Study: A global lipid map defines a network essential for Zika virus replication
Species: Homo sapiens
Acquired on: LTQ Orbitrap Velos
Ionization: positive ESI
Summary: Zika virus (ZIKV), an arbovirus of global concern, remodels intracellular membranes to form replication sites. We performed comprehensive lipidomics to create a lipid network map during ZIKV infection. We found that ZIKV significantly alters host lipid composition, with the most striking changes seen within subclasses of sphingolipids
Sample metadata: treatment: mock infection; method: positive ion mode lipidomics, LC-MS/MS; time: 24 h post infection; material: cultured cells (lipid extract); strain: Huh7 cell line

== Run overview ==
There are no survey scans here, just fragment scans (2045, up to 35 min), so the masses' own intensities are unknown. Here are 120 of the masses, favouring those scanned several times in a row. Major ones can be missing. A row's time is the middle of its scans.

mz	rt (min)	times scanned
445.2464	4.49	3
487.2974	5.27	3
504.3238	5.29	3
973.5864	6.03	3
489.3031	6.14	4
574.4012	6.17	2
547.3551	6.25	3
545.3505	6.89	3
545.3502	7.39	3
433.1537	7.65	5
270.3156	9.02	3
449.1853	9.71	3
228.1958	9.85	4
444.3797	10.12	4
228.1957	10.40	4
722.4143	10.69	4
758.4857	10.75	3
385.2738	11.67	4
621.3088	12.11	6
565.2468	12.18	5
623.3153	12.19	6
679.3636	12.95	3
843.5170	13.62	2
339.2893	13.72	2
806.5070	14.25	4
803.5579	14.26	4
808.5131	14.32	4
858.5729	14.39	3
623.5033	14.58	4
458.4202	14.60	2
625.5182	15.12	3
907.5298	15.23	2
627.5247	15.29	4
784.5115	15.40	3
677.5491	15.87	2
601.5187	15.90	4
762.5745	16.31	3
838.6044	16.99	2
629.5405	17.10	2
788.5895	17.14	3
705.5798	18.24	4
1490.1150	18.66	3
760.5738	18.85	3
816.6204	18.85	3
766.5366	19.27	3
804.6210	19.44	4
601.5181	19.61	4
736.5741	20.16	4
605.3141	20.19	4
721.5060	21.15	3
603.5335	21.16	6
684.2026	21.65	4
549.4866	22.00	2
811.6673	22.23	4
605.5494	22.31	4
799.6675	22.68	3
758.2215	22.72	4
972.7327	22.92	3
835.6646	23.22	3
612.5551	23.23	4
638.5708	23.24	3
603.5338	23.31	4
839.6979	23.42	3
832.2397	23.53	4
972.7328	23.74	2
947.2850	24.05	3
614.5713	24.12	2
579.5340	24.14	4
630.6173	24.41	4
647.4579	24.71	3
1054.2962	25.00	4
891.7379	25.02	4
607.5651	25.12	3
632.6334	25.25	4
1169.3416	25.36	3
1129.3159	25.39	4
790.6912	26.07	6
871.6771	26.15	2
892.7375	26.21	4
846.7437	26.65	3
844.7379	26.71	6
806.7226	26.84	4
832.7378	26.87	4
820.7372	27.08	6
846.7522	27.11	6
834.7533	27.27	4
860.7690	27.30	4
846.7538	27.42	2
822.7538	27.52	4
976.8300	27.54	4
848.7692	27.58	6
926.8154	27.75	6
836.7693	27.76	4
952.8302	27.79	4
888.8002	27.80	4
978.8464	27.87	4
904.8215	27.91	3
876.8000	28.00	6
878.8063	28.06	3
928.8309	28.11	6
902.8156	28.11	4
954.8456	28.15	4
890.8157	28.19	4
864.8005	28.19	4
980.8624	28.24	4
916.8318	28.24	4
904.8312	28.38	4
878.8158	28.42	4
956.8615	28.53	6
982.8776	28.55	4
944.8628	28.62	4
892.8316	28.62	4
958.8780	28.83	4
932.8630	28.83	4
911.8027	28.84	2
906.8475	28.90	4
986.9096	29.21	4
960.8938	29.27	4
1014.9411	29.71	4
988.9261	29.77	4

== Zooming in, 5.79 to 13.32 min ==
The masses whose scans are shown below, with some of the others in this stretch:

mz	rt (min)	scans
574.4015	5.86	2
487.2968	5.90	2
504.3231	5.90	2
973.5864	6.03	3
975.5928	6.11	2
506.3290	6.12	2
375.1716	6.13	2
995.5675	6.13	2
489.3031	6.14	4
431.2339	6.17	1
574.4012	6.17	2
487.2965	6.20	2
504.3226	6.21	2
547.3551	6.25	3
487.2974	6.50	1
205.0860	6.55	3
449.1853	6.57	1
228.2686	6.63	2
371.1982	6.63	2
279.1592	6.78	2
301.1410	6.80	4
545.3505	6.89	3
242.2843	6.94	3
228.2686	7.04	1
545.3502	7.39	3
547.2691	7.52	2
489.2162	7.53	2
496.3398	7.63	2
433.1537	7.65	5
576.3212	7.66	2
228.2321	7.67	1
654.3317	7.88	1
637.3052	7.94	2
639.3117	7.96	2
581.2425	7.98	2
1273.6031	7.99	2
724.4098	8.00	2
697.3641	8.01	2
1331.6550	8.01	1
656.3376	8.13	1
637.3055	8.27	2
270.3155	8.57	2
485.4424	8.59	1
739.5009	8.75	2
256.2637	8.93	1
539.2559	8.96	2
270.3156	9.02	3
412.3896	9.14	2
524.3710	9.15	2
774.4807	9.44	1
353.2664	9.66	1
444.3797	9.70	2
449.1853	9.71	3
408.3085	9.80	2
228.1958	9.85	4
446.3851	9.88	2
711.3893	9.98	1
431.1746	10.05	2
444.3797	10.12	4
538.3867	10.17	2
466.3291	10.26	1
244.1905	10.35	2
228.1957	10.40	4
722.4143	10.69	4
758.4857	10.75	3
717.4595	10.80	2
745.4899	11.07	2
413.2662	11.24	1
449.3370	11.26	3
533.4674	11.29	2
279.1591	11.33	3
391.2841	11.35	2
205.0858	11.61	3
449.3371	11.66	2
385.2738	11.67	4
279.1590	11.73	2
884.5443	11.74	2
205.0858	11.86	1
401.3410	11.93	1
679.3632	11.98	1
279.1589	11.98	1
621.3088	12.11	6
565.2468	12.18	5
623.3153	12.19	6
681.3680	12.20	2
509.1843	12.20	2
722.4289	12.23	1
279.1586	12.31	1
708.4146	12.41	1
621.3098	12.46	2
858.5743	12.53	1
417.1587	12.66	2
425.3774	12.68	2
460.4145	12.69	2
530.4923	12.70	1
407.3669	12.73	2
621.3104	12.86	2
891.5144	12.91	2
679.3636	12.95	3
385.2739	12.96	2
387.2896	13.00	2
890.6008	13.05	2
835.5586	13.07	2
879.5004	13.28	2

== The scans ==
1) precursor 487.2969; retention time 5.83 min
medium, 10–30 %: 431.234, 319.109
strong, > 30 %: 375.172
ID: Tentatively CC(C)(C)c1cc2c(c(C(C)(C)C)c1)OP(=O)(O)Oc1c(cc(C(C)(C)C)cc1C(C)(C)C)C2 (C29H43O4P, [M+H]+).
Candidates for C29H43O4P [M+H]+, with the chance of each:
0.53 CC(C)(C)c1cc2c(c(C(C)(C)C)c1)OP(=O)(O)Oc1c(cc(C(C)(C)C)cc1C(C)(C)C)C2
0.04 CC(C)(C)c1ccc2c(C(C)(C)C)c1Cc1c(C(C)(C)C)ccc(c1C(C)(C)C)OP(=O)(O)O2
0.04 COP1(=O)Oc2c(cc(C(C)(C)C)cc2C(C)(C)C)-c2cc(C(C)(C)C)cc(C(C)(C)C)c2O1
0.04 CC(C)(C)c1cc2c(c(C(C)(C)C)c1)Cc1c(cc(C(C)(C)C)cc1C(C)(C)C)OP(=O)(O)O2
0.35 none of these
Peaks:
431.234 = C25H36O4P+ (loss of C4H8)
375.172 = C21H28O4P+ (loss of C8H16)
319.109 = C17H20O4P+ (loss of C12H24)

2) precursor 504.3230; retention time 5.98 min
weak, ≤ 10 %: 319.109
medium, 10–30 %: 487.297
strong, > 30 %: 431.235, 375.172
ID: Appears at about the same time as scan 1, and together they fit one molecule, C29H43O4P, as [M+H]+ there and [M+NH4]+ here. So this ion is probably C29H47NO4P+.
Candidates for C29H43O4P [M+NH4]+, with the chance of each:
0.47 CC(C)(C)c1cc2c(c(C(C)(C)C)c1)OP(=O)(O)Oc1c(cc(C(C)(C)C)cc1C(C)(C)C)C2
0.53 none of these
Peaks:
487.297 = C29H44O4P+ (loss of NH3)
431.235 = C25H36O4P+ (loss of C4H11N)
375.172 = C21H28O4P+ (loss of C8H19N)
319.109 = C17H20O4P+ (loss of C12H27N)

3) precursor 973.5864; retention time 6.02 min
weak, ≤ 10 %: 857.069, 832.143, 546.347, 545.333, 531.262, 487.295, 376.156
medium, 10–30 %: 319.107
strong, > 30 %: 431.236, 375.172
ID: Tentative composition C58H87O8P2+.
Peaks:
375.172 = C21H28O4P+
319.107 = C10H25O7P2+

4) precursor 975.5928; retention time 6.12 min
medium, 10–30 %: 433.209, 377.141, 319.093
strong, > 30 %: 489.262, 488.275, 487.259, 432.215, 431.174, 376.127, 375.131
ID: Tentative composition C58H87O8P2+. What was isolated is the M+2 isotope of that ion.

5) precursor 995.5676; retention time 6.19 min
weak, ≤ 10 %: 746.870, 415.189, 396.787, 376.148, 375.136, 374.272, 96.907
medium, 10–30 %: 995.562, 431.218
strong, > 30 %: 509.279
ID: Likely formula C29H43O4P ([2M+Na]+, ion C58H86NaO8P2+). This ion alone may not settle the call.

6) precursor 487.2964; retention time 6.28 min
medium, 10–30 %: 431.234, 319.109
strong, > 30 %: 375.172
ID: Appears at about the same time as scan 5, and the two masses fit one molecule, C29H43O4P, as [2M+Na]+ there and [M+H]+ here. Tentatively CC(C)(C)c1cc2c(c(C(C)(C)C)c1)OP(=O)(O)Oc1c(cc(C(C)(C)C)cc1C(C)(C)C)C2 (C29H43O4P, [M+H]+).
Candidates for C29H43O4P [M+H]+, with the chance of each:
0.53 CC(C)(C)c1cc2c(c(C(C)(C)C)c1)OP(=O)(O)Oc1c(cc(C(C)(C)C)cc1C(C)(C)C)C2
0.04 CC(C)(C)c1ccc2c(C(C)(C)C)c1Cc1c(C(C)(C)C)ccc(c1C(C)(C)C)OP(=O)(O)O2
0.04 COP1(=O)Oc2c(cc(C(C)(C)C)cc2C(C)(C)C)-c2cc(C(C)(C)C)cc(C(C)(C)C)c2O1
0.04 CC(C)(C)c1cc2c(c(C(C)(C)C)c1)Cc1c(cc(C(C)(C)C)cc1C(C)(C)C)OP(=O)(O)O2
0.35 none of these
Peaks:
431.234 = C25H36O4P+ (loss of C4H8)
375.172 = C21H28O4P+ (loss of C8H16)
319.109 = C17H20O4P+ (loss of C12H24)

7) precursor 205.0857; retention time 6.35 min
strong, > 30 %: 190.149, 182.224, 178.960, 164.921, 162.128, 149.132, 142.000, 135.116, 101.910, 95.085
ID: Likely inorganic or metal-containing ion. A better scan would help confirm this.

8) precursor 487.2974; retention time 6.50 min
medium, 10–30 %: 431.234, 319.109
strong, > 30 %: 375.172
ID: Tentatively CC(C)(C)c1cc2c(c(C(C)(C)C)c1)OP(=O)(O)Oc1c(cc(C(C)(C)C)cc1C(C)(C)C)C2 (C29H43O4P, [M+H]+).
Candidates for C29H43O4P [M+H]+, with the chance of each:
0.54 CC(C)(C)c1cc2c(c(C(C)(C)C)c1)OP(=O)(O)Oc1c(cc(C(C)(C)C)cc1C(C)(C)C)C2
0.04 CC(C)(C)c1ccc2c(C(C)(C)C)c1Cc1c(C(C)(C)C)ccc(c1C(C)(C)C)OP(=O)(O)O2
0.04 COP1(=O)Oc2c(cc(C(C)(C)C)cc2C(C)(C)C)-c2cc(C(C)(C)C)cc(C(C)(C)C)c2O1
0.04 CC(C)(C)c1cc2c(c(C(C)(C)C)c1)Cc1c(cc(C(C)(C)C)cc1C(C)(C)C)OP(=O)(O)O2
0.34 none of these
Peaks:
431.234 = C25H36O4P+ (loss of C4H8)
375.172 = C21H28O4P+ (loss of C8H16)
319.109 = C17H20O4P+ (loss of C12H24)

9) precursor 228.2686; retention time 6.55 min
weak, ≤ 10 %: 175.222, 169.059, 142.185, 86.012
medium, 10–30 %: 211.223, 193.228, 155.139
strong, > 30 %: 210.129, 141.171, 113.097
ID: Tentative composition C15H34N+. A better scan would help confirm this. Some main peaks are unassigned, so the spectrum may be mixed.

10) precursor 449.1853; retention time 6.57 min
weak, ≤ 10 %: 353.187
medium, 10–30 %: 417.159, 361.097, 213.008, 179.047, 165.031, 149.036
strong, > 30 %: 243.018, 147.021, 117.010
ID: Tentative composition C20H35O7P2+.
Peaks:
417.159 = C19H31O6P2+ (loss of CH4O)
361.097 = C15H23O6P2+ (loss of C5H12O)
353.187 = C19H30O4P+ (loss of CH5O3P)
243.018 = C6H13O6P2+
213.008 = C5H11O5P2+
179.047 = C6H12O4P+
165.031 = C5H10O4P+
149.036 = C5H10O3P+
147.021 = C5H8O3P+

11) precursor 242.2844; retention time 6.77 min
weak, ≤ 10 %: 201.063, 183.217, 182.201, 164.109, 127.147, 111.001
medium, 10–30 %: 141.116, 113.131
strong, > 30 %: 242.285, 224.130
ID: Tentative composition C16H36N+. A better scan would help confirm this.

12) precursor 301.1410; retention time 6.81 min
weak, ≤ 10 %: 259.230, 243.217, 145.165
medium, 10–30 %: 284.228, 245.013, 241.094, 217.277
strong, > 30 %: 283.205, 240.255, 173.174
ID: Tentative composition C16H22NaO4+. A better scan would help confirm this.

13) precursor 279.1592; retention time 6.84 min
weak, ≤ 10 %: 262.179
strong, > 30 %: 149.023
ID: Likely formula C16H22O4 ([M+H]+, ion C16H23O4+).
Candidates for C16H22O4 [M+H]+, with the chance of each:
0.32 Dibutyl phthalate, CCCCOC(=O)c1ccccc1C(=O)OCCCC
0.07 Octyl hydrogen phthalate, CCCCCCCCOC(=O)c1ccccc1C(=O)O
0.07 Diisobutyl phthalate, CC(C)COC(=O)c1ccccc1C(=O)OCC(C)C
0.04 Butyl isobutyl phthalate, CCCCOC(=O)c1ccccc1C(=O)OCC(C)C
0.50 none of these
Peaks:
149.023 = C8H5O3+ (loss of C8H18O)

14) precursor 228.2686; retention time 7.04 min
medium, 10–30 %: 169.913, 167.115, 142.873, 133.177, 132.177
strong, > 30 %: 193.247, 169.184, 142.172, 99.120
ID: Tentative composition C15H34N+.

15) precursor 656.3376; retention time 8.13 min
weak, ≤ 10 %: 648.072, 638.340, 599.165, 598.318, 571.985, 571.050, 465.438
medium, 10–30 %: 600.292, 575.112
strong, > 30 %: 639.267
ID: Tentative composition C33H54NO8P2+. What was isolated is the M+2 isotope of that ion.

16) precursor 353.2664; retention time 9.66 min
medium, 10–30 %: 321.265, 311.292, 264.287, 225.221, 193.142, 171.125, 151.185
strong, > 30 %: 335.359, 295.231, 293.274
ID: No annotation.

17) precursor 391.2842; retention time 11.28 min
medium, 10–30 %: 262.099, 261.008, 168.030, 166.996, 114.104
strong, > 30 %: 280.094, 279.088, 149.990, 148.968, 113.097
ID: Tentative composition C24H39O4+. A better scan would help confirm this. Some main peaks are unassigned, so the spectrum may be mixed.

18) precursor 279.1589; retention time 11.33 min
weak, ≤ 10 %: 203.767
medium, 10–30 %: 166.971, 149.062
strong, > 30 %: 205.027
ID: The ion is C16H23O4+. A better scan would help confirm this. Some main peaks are unassigned, so the spectrum may be mixed.

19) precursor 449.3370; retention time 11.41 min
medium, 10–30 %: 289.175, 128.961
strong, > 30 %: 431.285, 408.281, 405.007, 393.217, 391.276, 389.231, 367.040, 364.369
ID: Tentative composition C26H45N2O4+. A better scan would help confirm this. Some main peaks are unassigned, so the spectrum may be mixed.

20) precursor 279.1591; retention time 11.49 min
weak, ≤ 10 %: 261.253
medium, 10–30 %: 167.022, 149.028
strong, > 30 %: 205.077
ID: The ion is C16H23O4+. A better scan would help confirm this. Some main peaks are unassigned, so the spectrum may be mixed.

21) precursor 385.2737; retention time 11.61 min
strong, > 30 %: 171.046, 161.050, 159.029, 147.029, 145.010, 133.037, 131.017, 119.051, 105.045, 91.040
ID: The ion is C25H37O3+. A better scan would help confirm this. Some main peaks are unassigned, so the spectrum may be mixed.

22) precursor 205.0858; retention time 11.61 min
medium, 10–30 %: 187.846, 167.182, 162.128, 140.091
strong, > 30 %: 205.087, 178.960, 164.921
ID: Likely inorganic or metal-containing ion.

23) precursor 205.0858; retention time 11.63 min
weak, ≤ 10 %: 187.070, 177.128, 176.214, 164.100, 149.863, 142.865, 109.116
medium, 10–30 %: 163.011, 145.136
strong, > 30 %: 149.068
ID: Likely inorganic or metal-containing ion. A better scan would help confirm this.

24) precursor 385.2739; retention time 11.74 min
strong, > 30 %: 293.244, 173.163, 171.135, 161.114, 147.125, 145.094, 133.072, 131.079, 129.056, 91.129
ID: The ion is C25H37O3+. A better scan would help confirm this. Some main peaks are unassigned, so the spectrum may be mixed.

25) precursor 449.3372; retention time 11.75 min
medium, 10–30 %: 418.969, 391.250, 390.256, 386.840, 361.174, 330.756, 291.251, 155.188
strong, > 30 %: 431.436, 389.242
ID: Tentative composition C26H45N2O4+. A better scan would help confirm this. Some main peaks are unassigned, so the spectrum may be mixed.

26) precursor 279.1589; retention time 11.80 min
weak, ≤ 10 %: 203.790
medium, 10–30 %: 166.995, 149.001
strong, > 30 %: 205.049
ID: The ion is C16H23O4+. A better scan would help confirm this. Some main peaks are unassigned, so the spectrum may be mixed.

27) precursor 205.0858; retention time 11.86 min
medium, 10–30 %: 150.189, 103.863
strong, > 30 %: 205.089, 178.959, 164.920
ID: Likely inorganic or metal-containing ion. A better scan would help confirm this.

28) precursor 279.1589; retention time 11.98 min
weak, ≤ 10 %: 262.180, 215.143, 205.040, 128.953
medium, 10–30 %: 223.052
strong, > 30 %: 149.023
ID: [M+H]+ of C16H22O4; a weak lead is Dibutyl phthalate, CCCCOC(=O)c1ccccc1C(=O)OCCCC or something close to it.
Peaks:
149.023 = C8H5O3+ (loss of C8H18O)

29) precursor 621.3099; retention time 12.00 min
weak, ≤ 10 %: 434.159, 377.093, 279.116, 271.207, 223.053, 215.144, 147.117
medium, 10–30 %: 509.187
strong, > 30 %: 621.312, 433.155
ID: Likely formula C33H50O7P2 ([M+H]+, ion C33H51O7P2+). A better scan would help confirm this.
Candidates for C33H50O7P2 [M+H]+, with the chance of each:
0.29 CC(C)(C)c1ccc(OP2OCC3(CO2)COP(=O)(Oc2ccc(C(C)(C)C)cc2C(C)(C)C)OC3)c(C(C)(C)C)c1
0.03 CC(C)(C)c1ccc(OP2(=O)OCC3(CO2)COP(=O)(c2ccc(C(C)(C)C)cc2C(C)(C)C)OC3)c(C(C)(C)C)c1 (in silico)
0.68 none of these
Peaks:
621.312 = C33H51O7P2+ (precursor)
509.187 = C25H35O7P2+ (loss of C8H16)
433.155 = C19H31O7P2+ (loss of C14H20)
377.093 = C15H23O7P2+
279.116 = C15H20O3P+
271.207 = C19H27O+
223.053 = C11H12O3P+
215.144 = C15H19O+
147.117 = C11H15+

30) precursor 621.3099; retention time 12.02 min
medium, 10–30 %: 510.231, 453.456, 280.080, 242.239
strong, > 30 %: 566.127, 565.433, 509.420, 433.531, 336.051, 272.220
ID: The ion is C33H51O7P2+. A better scan would help confirm this. Some main peaks are unassigned, so the spectrum may be mixed.

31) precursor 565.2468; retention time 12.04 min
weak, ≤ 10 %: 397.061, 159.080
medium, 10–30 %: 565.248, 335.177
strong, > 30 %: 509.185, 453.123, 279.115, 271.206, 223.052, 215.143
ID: Tentative composition C29H43O7P2+.
Peaks:
565.248 = C29H43O7P2+ (precursor)
509.185 = C25H35O7P2+ (loss of C4H8)
453.123 = C21H27O7P2+ (loss of C8H16)
397.061 = C17H19O7P2+ (loss of C12H24)
335.177 = C19H28O3P+
279.115 = C15H20O3P+
271.206 = C19H27O+
223.052 = C11H12O3P+
215.143 = C15H19O+
159.080 = C11H11O+

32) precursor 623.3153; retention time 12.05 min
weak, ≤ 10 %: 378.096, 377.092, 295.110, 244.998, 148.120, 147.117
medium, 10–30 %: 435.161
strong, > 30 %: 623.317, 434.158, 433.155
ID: Tentative composition C33H51O7P2+. What was isolated is the M+2 isotope of that ion.

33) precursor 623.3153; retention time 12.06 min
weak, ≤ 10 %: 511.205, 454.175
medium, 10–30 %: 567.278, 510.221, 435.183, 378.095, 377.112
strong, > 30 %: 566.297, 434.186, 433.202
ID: Tentative composition C33H51O7P2+. What was isolated is the M+2 isotope of that ion.

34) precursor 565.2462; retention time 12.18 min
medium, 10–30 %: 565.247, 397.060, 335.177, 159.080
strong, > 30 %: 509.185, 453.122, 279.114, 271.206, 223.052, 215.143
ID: Tentative composition C29H43O7P2+.
Peaks:
565.247 = C29H43O7P2+ (precursor)
509.185 = C25H35O7P2+ (loss of C4H8)
453.122 = C21H27O7P2+ (loss of C8H16)
397.060 = C17H19O7P2+ (loss of C12H24)
335.177 = C19H28O3P+
279.114 = C15H20O3P+
271.206 = C19H27O+
223.052 = C11H12O3P+
215.143 = C15H19O+
159.080 = C11H11O+

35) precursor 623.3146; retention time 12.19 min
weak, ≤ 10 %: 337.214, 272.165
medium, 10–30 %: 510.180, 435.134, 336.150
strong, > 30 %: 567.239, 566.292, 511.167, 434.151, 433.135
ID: Tentative composition C33H51O7P2+. What was isolated is the M+2 isotope of that ion.

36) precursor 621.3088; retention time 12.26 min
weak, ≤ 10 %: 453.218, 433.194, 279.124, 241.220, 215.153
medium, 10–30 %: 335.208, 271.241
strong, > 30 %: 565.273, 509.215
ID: The ion is C33H51O7P2+. A better scan would help confirm this. Some main peaks are unassigned, so the spectrum may be mixed.

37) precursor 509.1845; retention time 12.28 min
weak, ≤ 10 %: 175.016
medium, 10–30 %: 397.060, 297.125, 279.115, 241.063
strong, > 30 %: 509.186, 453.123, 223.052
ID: Likely metal adduct ion.

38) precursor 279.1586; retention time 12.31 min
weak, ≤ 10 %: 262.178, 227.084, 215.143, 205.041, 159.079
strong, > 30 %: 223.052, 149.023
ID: [M+H]+ of C16H22O4; a weak lead is Dibutyl phthalate, CCCCOC(=O)c1ccccc1C(=O)OCCCC or something close to it.
Peaks:
215.143 = C15H19O+ (loss of CH2O2 + H2O)
149.023 = C8H5O3+ (loss of C8H18O)

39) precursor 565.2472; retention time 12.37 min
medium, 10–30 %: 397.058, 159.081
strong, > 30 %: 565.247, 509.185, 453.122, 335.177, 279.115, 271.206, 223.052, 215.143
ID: Tentative composition C29H43O7P2+.
Peaks:
565.247 = C29H43O7P2+ (precursor)
509.185 = C25H35O7P2+ (loss of C4H8)
453.122 = C21H27O7P2+ (loss of C8H16)
397.058 = C17H19O7P2+ (loss of C12H24)
335.177 = C19H28O3P+
279.115 = C15H20O3P+
271.206 = C19H27O+
223.052 = C11H12O3P+
215.143 = C15H19O+
159.081 = C11H11O+

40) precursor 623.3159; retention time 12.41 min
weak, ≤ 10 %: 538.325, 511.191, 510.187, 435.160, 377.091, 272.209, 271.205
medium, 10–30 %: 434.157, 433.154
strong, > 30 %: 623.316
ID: Tentative composition C33H51O7P2+. What was isolated is the M+2 isotope of that ion.

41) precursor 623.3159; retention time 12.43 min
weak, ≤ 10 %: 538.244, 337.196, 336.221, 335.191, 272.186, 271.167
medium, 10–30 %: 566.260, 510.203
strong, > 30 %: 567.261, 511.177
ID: Likely formula C33H50O7P2 ([M+H]+, ion C33H51O7P2+). What was isolated is the M+2 isotope of that ion.

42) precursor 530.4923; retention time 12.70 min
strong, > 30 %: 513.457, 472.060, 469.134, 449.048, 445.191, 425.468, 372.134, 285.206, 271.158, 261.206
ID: Tentative composition C35H64NO2+. Some main peaks are unassigned, so the spectrum may be mixed.

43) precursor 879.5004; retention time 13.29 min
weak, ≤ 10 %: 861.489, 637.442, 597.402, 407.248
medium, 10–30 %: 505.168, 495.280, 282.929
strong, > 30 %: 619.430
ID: Probably PI 36:5, C45H77O13P, as [M+Na]+. A better scan would help confirm this.
Peaks:
619.430 = C31H65NaO8P+

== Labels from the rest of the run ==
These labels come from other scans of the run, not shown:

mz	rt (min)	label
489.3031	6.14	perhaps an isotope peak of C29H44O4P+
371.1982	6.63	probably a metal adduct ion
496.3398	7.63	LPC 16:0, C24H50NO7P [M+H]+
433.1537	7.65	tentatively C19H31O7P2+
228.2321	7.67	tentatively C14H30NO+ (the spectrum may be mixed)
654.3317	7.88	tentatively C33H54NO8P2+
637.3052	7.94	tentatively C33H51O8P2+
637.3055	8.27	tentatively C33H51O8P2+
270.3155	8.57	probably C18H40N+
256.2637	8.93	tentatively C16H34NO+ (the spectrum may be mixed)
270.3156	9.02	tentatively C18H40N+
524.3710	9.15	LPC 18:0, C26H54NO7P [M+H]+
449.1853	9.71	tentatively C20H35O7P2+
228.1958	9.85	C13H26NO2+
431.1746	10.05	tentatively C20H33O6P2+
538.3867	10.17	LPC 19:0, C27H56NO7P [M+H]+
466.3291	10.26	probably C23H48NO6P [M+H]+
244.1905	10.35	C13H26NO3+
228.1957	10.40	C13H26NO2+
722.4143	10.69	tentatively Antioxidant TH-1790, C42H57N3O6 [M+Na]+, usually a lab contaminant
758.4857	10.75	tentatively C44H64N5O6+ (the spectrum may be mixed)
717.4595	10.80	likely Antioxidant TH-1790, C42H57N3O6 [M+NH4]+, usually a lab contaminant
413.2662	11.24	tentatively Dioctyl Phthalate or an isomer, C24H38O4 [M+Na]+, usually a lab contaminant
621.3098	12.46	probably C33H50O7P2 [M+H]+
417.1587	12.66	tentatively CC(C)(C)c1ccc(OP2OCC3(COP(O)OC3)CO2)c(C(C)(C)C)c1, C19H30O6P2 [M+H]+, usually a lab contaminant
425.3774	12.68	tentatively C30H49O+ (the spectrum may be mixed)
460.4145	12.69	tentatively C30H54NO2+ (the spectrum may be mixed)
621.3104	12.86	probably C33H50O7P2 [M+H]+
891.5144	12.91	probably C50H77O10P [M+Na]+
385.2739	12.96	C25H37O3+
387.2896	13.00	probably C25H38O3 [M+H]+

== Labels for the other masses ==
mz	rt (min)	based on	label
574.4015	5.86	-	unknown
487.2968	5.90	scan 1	tentatively CC(C)(C)c1cc2c(c(C(C)(C)C)c1)OP(=O)(O)Oc1c(cc(C(C)(C)C)cc1C(C)(C)C)C2, C29H43O4P [M+H]+, usually a lab contaminant
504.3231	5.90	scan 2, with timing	probably [M+NH4]+ of the molecule that gives 487.2968 (C29H43O4P), usually a lab contaminant
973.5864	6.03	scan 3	tentatively C58H87O8P2+
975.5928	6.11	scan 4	perhaps an isotope peak of C58H87O8P2+
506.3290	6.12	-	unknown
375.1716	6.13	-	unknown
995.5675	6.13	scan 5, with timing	probably [2M+Na]+ of the molecule that gives 487.2965 (C29H43O4P), usually a lab contaminant
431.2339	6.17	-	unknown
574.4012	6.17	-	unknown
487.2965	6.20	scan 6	tentatively CC(C)(C)c1cc2c(c(C(C)(C)C)c1)OP(=O)(O)Oc1c(cc(C(C)(C)C)cc1C(C)(C)C)C2, C29H43O4P [M+H]+, usually a lab contaminant
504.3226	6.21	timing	probably [M+NH4]+ of the molecule that gives 487.2965 (C29H43O4P), usually a lab contaminant
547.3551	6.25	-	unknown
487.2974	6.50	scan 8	tentatively CC(C)(C)c1cc2c(c(C(C)(C)C)c1)OP(=O)(O)Oc1c(cc(C(C)(C)C)cc1C(C)(C)C)C2, C29H43O4P [M+H]+, usually a lab contaminant
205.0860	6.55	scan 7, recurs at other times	probably an inorganic or metal-containing ion (perhaps background, or a peak's tail)
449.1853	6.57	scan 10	tentatively C20H35O7P2+
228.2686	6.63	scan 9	tentatively C15H34N+ (the spectrum may be mixed)
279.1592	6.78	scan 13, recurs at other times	probably C16H22O4 [M+H]+ (perhaps background, or a peak's tail)
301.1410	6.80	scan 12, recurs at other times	tentatively C16H22NaO4+ (perhaps background, or a peak's tail)
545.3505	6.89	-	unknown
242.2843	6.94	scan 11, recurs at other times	tentatively C16H36N+ (perhaps background, or a peak's tail)
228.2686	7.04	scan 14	tentatively C15H34N+
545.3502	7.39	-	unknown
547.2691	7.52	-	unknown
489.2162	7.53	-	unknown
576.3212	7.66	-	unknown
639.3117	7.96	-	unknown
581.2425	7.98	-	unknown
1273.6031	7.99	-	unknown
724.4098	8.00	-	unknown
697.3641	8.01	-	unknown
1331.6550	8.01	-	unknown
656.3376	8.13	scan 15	perhaps an isotope peak of C33H54NO8P2+
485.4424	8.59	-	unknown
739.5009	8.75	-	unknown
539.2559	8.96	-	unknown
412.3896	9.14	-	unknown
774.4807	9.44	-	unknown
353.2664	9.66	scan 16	unknown
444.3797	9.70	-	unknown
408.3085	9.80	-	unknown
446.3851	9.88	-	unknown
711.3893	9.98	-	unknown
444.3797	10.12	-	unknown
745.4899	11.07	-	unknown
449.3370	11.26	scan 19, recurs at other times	tentatively C26H45N2O4+ (the spectrum may be mixed) (perhaps background, or a peak's tail)
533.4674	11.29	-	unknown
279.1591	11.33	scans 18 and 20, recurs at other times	probably C16H23O4+ (the spectrum may be mixed) (perhaps background, or a peak's tail)
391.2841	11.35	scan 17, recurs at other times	tentatively C24H39O4+ (the spectrum may be mixed) (perhaps background, or a peak's tail)
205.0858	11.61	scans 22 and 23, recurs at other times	probably an inorganic or metal-containing ion (perhaps background, or a peak's tail)
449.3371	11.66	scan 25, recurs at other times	tentatively C26H45N2O4+ (the spectrum may be mixed) (perhaps background, or a peak's tail)
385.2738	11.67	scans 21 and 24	probably C25H37O3+ (the spectrum may be mixed)
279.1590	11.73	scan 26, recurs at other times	probably C16H23O4+ (the spectrum may be mixed) (perhaps background, or a peak's tail)
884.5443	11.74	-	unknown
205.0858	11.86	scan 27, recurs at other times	probably an inorganic or metal-containing ion (perhaps background, or a peak's tail)
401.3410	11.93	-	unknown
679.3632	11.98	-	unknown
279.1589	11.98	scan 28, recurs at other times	tentatively Dibutyl phthalate or an isomer, C16H22O4 [M+H]+, usually a lab contaminant (perhaps background, or a peak's tail)
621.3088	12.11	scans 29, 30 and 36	probably C33H50O7P2 [M+H]+
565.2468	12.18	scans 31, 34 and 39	tentatively C29H43O7P2+
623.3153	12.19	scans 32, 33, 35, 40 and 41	perhaps an isotope peak of C33H51O7P2+
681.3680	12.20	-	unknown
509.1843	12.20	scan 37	probably a metal adduct ion
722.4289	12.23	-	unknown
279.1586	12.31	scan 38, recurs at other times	tentatively Dibutyl phthalate or an isomer, C16H22O4 [M+H]+, usually a lab contaminant (perhaps background, or a peak's tail)
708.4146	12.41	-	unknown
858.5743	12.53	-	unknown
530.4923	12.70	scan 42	tentatively C35H64NO2+ (the spectrum may be mixed)
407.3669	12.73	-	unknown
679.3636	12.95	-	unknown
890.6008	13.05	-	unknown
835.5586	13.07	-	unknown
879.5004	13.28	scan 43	likely PI 36:5, C45H77O13P [M+Na]+

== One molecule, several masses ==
- At 5.90 min, 2 masses probably come from one molecule, tentatively CC(C)(C)c1cc2c(c(C(C)(C)C)c1)OP(=O)(O)Oc1c(cc(C(C)(C)C)cc1C(C)(C)C)C2 (C29H43O4P), usually a lab contaminant: 487.2968 [M+H]+ and 504.3231 [M+NH4]+.
- At 6.20 min, 3 masses probably come from one molecule, tentatively CC(C)(C)c1cc2c(c(C(C)(C)C)c1)OP(=O)(O)Oc1c(cc(C(C)(C)C)cc1C(C)(C)C)C2 (C29H43O4P), usually a lab contaminant: 487.2965 [M+H]+, 504.3226 [M+NH4]+ and 995.5675 [2M+Na]+.